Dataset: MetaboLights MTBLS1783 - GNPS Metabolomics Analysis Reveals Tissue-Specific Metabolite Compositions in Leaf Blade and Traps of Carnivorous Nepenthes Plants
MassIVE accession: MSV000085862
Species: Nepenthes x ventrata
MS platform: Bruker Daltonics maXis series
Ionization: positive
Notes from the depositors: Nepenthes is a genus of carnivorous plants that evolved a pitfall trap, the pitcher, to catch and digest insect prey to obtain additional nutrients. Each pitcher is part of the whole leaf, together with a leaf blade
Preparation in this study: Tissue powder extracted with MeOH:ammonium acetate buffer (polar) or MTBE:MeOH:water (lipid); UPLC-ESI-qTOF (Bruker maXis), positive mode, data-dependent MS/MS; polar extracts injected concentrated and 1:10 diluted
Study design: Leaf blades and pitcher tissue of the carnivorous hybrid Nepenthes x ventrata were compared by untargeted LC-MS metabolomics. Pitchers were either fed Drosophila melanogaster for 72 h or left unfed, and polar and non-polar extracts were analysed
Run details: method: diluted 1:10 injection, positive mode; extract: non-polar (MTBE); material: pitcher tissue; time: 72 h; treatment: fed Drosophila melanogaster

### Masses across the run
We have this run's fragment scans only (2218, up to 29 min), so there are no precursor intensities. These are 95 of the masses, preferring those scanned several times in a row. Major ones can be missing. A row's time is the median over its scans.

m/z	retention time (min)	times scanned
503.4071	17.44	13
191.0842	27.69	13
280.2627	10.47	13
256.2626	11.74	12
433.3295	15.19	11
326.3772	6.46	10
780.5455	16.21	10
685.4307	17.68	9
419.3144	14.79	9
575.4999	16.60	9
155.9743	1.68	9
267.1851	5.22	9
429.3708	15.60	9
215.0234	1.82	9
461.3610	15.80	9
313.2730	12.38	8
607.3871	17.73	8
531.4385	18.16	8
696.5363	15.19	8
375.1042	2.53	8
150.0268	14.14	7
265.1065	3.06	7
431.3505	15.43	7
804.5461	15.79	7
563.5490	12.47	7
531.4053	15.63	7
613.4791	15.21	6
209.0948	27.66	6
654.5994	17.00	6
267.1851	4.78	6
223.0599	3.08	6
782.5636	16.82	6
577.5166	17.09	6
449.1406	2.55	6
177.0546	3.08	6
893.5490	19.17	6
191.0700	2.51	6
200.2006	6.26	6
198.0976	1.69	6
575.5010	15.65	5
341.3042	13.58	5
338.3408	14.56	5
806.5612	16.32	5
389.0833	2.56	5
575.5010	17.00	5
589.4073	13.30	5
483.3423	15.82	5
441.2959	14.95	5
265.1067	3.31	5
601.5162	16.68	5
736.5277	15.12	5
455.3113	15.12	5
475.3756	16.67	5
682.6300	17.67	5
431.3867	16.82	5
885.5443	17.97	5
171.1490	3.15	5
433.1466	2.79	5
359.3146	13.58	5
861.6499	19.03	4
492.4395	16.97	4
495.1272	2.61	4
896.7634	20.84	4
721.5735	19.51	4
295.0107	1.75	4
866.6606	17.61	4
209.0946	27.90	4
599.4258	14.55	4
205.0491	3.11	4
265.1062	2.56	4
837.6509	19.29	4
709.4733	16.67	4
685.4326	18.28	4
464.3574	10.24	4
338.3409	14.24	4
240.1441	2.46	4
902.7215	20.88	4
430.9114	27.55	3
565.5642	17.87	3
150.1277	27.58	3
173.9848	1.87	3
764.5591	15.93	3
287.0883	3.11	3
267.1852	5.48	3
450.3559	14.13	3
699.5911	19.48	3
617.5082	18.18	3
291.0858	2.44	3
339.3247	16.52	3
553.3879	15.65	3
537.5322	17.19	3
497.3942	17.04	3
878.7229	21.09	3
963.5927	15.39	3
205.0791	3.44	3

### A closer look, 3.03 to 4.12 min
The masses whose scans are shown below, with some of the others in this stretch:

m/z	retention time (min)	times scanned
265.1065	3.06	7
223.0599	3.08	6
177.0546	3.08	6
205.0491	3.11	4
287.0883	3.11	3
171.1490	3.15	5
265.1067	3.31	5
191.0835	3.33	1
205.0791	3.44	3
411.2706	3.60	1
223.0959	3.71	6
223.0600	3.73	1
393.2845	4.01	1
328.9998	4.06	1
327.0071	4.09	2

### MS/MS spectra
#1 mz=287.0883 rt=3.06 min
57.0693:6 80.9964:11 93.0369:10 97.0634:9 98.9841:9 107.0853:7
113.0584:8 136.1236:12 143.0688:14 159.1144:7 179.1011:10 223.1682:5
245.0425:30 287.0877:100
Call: Ion formula probably C14H16NaO5+. This scan alone may not settle the call.
Annotated peaks: 57.0693: C4H9+; 80.9964: C4HO2+; 107.0853: C8H11+; 245.0425: C11H10NaO5+ (C3H6 lost); 287.0877: C14H16NaO5+ precursor

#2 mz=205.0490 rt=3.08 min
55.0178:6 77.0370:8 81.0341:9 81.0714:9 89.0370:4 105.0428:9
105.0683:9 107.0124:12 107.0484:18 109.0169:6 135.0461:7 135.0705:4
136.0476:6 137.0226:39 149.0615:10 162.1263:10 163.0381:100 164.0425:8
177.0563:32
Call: The ion is C11H9O4+.
Annotated peaks: 55.0178: C3H3O+; 77.0370: C6H5+; 81.0341: C5H5O+; 89.0370: C7H5+; 105.0683: C8H9+ (C3O4 lost); 107.0484: C7H7O+ (C4H2O3 lost); 137.0226: C7H5O3+ (C4H4O lost); 163.0381: C9H7O3+ (C2H2O lost)

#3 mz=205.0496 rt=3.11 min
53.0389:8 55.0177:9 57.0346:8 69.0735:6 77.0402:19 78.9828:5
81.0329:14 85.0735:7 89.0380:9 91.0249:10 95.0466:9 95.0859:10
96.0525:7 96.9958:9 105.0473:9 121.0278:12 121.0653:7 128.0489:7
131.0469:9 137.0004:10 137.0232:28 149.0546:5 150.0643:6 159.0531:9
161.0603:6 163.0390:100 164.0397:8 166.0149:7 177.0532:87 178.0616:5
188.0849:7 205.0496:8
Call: The ion is C11H9O4+.
Annotated peaks: 53.0389: C4H5+; 55.0177: C3H3O+; 57.0346: C3H5O+; 81.0329: C5H5O+; 89.0380: C7H5+; 121.0278: C7H5O2+ (C4H4O2 lost); 121.0653: C8H9O+ (C3O3 lost); 131.0469: C9H7O+ (C2H2O3 lost); 137.0232: C7H5O3+ (C4H4O lost); 161.0603: C10H9O2+ (CO2 lost); 163.0390: C9H7O3+ (C2H2O lost); 177.0532: C10H9O3+ (CO lost); 205.0496: C11H9O4+ precursor

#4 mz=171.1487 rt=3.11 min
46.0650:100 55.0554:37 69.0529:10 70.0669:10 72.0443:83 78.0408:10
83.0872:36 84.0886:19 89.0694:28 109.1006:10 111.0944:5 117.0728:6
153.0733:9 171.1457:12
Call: C9H19N2O+; most likely C9H18N2O as [M+H]+. No structure assigned. Class: Organic carbonic acids and derivatives.
Annotated peaks: 46.0650: C2H8N+; 55.0554: C4H7+; 72.0443: C3H6NO+ (C6H13N lost); 89.0694: C3H9N2O+ (C6H10 lost); 109.1006: C8H13+ (CH6N2O lost)
Ranked candidates for C9H18N2O [M+H]+: 3-Cyclohexyl-1,1-dimethylurea, CN(C)C(=O)NC1CCCCC1 (37%); not listed (63%)

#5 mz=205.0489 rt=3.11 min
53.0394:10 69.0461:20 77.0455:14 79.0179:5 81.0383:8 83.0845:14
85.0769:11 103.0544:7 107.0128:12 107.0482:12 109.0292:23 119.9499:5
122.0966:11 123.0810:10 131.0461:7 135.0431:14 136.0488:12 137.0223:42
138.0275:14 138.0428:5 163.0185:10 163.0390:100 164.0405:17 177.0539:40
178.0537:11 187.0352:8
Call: The ion is C11H9O4+.
Annotated peaks: 53.0394: C4H5+; 79.0179: C5H3O+; 103.0544: C8H7+; 107.0482: C7H7O+ (C4H2O3 lost); 109.0292: C6H5O2+ (C5H4O2 lost); 135.0431: C8H7O2+ (C3H2O2 lost); 137.0223: C7H5O3+ (C4H4O lost); 163.0390: C9H7O3+ (C2H2O lost); 177.0539: C10H9O3+ (CO lost)
Ranked candidates for C11H8O4 [M+H]+: 7-acetoxycoumarin, CC(=O)Oc1ccc2ccc(=O)oc2c1 (8%); (4-oxochromen-7-yl) acetate, CC(=O)Oc1ccc2c(=O)ccoc2c1 (3%); not listed (89%)

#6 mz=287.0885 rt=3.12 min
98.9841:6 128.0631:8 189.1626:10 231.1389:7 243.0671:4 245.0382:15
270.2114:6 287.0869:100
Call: Ion formula probably C14H16NaO5+. This scan alone may not settle the call.

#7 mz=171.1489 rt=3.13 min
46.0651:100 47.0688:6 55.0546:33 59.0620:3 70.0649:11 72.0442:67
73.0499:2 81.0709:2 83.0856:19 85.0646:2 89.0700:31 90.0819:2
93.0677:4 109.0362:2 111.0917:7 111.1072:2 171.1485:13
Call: 3-Cyclohexyl-1,1-dimethylurea, CN(C)C(=O)NC1CCCCC1; C9H18N2O, [M+H]+. No standard was run. Class: Organic carbonic acids and derivatives.
Annotated peaks: 46.0651: C2H8N+; 55.0546: C4H7+; 70.0649: C4H8N+; 72.0442: C3H6NO+ (C6H13N lost); 83.0856: C6H11+ (piece *C1CCCCC1); 89.0700: C3H9N2O+ (C6H10 lost); 111.0917: C6H11N2+ (C3H8O lost); 171.1485: C9H19N2O+ precursor
Ranked candidates for C9H18N2O [M+H]+: 3-Cyclohexyl-1,1-dimethylurea, CN(C)C(=O)NC1CCCCC1 (91%); not listed (9%)

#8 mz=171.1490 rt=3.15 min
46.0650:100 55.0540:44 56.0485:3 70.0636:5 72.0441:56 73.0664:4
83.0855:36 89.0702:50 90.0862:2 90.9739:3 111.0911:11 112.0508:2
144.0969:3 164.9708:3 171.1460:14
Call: 3-Cyclohexyl-1,1-dimethylurea, CN(C)C(=O)NC1CCCCC1; C9H18N2O, [M+H]+. No standard was run. Class: Organic carbonic acids and derivatives.
Annotated peaks: 46.0650: C2H8N+; 55.0540: C4H7+; 70.0636: C4H8N+; 72.0441: C3H6NO+ (C6H13N lost); 83.0855: C6H11+ (piece *C1CCCCC1); 89.0702: C3H9N2O+ (C6H10 lost); 111.0911: C6H11N2+ (C3H8O lost)
Ranked candidates for C9H18N2O [M+H]+: 3-Cyclohexyl-1,1-dimethylurea, CN(C)C(=O)NC1CCCCC1 (91%); not listed (9%)

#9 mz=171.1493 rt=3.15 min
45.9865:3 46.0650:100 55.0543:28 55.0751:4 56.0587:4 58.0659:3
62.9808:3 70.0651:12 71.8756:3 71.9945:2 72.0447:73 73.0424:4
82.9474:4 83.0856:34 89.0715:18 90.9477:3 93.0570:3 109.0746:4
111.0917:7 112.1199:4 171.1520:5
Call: 3-Cyclohexyl-1,1-dimethylurea, CN(C)C(=O)NC1CCCCC1; C9H18N2O, [M+H]+. No standard was run. Class: Organic carbonic acids and derivatives.
Annotated peaks: 46.0650: C2H8N+; 55.0543: C4H7+; 70.0651: C4H8N+; 72.0447: C3H6NO+ (C6H13N lost); 83.0856: C6H11+ (piece *C1CCCCC1); 89.0715: C3H9N2O+ (C6H10 lost); 109.0746: C6H9N2+; 111.0917: C6H11N2+ (C3H8O lost)
Ranked candidates for C9H18N2O [M+H]+: 3-Cyclohexyl-1,1-dimethylurea, CN(C)C(=O)NC1CCCCC1 (90%); not listed (10%)

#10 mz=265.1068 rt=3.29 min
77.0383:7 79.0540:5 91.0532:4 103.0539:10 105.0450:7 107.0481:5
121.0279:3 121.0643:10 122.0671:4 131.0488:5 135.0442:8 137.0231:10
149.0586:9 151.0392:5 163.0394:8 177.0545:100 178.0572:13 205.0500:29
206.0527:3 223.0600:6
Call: C14H17O5+; most likely C14H16O5 as [M+H]+. No structure assigned.
Annotated peaks: 77.0383: C6H5+; 79.0540: C6H7+; 103.0539: C8H7+; 107.0481: C7H7O+; 121.0643: C8H9O+; 131.0488: C9H7O+; 135.0442: C8H7O2+; 137.0231: C7H5O3+; 149.0586: C9H9O2+; 151.0392: C8H7O3+; 163.0394: C9H7O3+; 177.0545: C10H9O3+ (C4H8O2 lost); 205.0500: C11H9O4+ (C3H8O lost); 223.0600: C11H11O5+ (C3H6 lost)

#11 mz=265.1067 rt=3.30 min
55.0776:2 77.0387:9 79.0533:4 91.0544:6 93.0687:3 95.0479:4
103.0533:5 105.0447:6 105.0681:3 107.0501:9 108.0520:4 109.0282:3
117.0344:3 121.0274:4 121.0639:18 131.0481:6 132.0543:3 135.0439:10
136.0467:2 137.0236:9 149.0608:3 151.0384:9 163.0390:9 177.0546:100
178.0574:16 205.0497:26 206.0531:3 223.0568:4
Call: C14H17O5+; most likely C14H16O5 as [M+H]+. No structure assigned.
Annotated peaks: 77.0387: C6H5+; 79.0533: C6H7+; 91.0544: C7H7+; 103.0533: C8H7+; 107.0501: C7H7O+; 121.0274: C7H5O2+; 121.0639: C8H9O+; 131.0481: C9H7O+; 135.0439: C8H7O2+; 137.0236: C7H5O3+; 151.0384: C8H7O3+; 163.0390: C9H7O3+; 177.0546: C10H9O3+ (C4H8O2 lost); 205.0497: C11H9O4+ (C3H8O lost)

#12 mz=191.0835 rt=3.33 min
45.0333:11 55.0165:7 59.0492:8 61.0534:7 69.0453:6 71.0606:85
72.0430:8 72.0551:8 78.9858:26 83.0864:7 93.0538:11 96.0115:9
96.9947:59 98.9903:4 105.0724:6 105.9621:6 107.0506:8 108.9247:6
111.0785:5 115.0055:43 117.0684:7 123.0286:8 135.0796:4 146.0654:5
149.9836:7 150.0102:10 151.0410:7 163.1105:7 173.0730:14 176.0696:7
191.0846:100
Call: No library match. No confident formula. Losses from the precursor: H2O to 173.0730. Small ions: 83.0864 C6H11+, 72.0430 C3H6NO+, 71.0606 C3H7N2+, 69.0453 C3H5N2+, 59.0492 C3H7O+, 55.0165 C3H3O+, 45.0333 C2H5O+.

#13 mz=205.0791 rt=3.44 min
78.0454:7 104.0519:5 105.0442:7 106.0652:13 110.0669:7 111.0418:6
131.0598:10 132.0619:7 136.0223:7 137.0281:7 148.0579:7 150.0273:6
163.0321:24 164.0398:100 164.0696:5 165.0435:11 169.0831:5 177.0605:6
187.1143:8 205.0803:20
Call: C11H13N2S+; most likely C11H12N2S as [M+H]+. No structure assigned.
Annotated peaks: 105.0442: C6H5N2+; 106.0652: C7H8N+ (C4H5NS lost); 131.0598: C8H7N2+ (C3H6S lost); 136.0223: C7H6NS+ (C4H7N lost); 163.0321: C8H7N2S+ (C3H6 lost); 205.0803: C11H13N2S+ precursor
Ranked candidates for C11H12N2S [M+H]+: 6-methyl-2-prop-2-enylsulfanyl-1H-benzimidazole, C=CCSc1nc2ccc(C)cc2[nH]1 (38%); 4-methyl-2-prop-2-enylsulfanyl-1H-benzimidazole, C=CCSc1nc2c(C)cccc2[nH]1 (4%); not listed (58%)

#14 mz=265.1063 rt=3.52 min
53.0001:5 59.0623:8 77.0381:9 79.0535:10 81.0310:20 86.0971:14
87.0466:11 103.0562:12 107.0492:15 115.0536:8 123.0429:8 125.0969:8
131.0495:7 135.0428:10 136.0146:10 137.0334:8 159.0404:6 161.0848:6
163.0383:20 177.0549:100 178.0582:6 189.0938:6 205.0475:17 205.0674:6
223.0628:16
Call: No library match. No confident formula. Small ions: 125.0969 C8H13O+, 86.0971 C5H12N+.

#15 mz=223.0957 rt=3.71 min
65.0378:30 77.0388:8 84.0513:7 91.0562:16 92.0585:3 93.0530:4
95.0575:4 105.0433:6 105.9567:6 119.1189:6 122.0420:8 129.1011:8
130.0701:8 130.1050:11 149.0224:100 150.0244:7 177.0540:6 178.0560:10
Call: Likely Diethyl phthalate, CCOC(=O)c1ccccc1C(=O)OCC (C12H14O4, [M+H]+). Class: Benzene and substituted derivatives. This scan alone may not settle the call.
Annotated peaks: 65.0378: C5H5+; 77.0388: C6H5+ phenyl; 93.0530: C3H9O3+; 149.0224: C8H5O3+ (C4H10O lost); 177.0540: C10H9O3+ (C2H6O lost)
Ranked candidates for C12H14O4 [M+H]+: Diethyl phthalate, CCOC(=O)c1ccccc1C(=O)OCC (80%); not listed (20%)

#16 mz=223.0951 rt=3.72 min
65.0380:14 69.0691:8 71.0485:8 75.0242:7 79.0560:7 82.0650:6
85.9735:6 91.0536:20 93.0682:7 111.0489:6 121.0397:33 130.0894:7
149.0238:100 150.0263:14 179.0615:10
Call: Likely Diethyl phthalate, CCOC(=O)c1ccccc1C(=O)OCC (C12H14O4, [M+H]+). Class: Benzene and substituted derivatives.
Annotated peaks: 65.0380: C5H5+; 69.0691: C5H9+; 71.0485: C4H7O+; 91.0536: C7H7+; 93.0682: C7H9+; 149.0238: C8H5O3+ (C4H10O lost)
Ranked candidates for C12H14O4 [M+H]+: Diethyl phthalate, CCOC(=O)c1ccccc1C(=O)OCC (82%); not listed (18%)

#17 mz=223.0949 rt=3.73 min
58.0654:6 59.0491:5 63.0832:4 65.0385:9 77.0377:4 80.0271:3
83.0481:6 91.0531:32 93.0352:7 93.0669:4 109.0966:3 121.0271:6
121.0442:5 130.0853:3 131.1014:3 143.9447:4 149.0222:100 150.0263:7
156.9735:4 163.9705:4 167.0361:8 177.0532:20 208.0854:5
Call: Likely Diethyl phthalate, CCOC(=O)c1ccccc1C(=O)OCC (C12H14O4, [M+H]+). Class: Benzene and substituted derivatives.
Annotated peaks: 59.0491: C3H7O+; 65.0385: C5H5+; 77.0377: C6H5+ phenyl; 83.0481: C5H7O+; 91.0531: C7H7+; 121.0271: C7H5O2+; 149.0222: C8H5O3+ (C4H10O lost); 177.0532: C10H9O3+ (C2H6O lost)
Ranked candidates for C12H14O4 [M+H]+: Diethyl phthalate, CCOC(=O)c1ccccc1C(=O)OCC (82%); not listed (18%)

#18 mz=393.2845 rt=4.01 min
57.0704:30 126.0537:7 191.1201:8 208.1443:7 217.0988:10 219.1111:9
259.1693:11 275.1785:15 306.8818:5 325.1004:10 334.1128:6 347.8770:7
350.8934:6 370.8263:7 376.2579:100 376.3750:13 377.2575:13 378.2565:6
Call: Ion formula probably C21H37N4O3+.
Annotated peaks: 57.0704: C4H9+; 126.0537: C6H8NO2+; 208.1443: C11H18N3O+; 219.1111: C12H15N2O2+; 259.1693: C17H23O2+; 376.2579: C21H34N3O3+ (NH3 lost)
Ranked candidates for C21H33N3O3 [M+NH4]+: CC(C)(C)C(=O)Nc1cc(NC(=O)C(C)(C)C)cc(NC(=O)C(C)(C)C)c1 (14%); not listed (86%)

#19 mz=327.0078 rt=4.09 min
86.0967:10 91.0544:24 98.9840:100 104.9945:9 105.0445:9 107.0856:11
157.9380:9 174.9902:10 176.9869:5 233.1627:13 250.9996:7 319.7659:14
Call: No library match. No confident formula. Small ions: 107.0856 C8H11+, 91.0544 C7H7+, 86.0967 C5H12N+. Commonly read as 91.0544 (benzyl or tropylium), though other structures fit.

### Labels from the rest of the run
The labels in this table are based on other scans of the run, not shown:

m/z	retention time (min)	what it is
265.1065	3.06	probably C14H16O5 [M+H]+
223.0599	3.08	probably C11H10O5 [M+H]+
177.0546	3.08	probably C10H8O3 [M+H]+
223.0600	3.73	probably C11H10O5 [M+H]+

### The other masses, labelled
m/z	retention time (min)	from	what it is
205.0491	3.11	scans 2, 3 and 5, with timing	probably [M+H-H2O]+ of the molecule that gives 223.0599 (C11H10O5)
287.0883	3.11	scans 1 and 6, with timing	probably [M+Na]+ of the molecule that gives 265.1065 (C14H16O5)
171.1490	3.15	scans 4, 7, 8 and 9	3-Cyclohexyl-1,1-dimethylurea, C9H18N2O [M+H]+
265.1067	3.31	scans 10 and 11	probably C14H16O5 [M+H]+
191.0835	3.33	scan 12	unlabelled
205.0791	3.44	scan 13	probably C11H12N2S [M+H]+
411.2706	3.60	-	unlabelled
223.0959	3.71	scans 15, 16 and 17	likely Diethyl phthalate, C12H14O4 [M+H]+, usually a lab contaminant
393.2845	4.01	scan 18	tentatively C21H37N4O3+
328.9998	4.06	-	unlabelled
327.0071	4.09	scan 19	unlabelled

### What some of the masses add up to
- At 3.06 min, 2 masses probably come from one molecule, C14H16O5: 265.1065 [M+H]+ and 287.0883 [M+Na]+.
- At 3.08 min, 2 masses probably come from one molecule, C11H10O5: 223.0599 [M+H]+ and 205.0491 [M+H-H2O]+.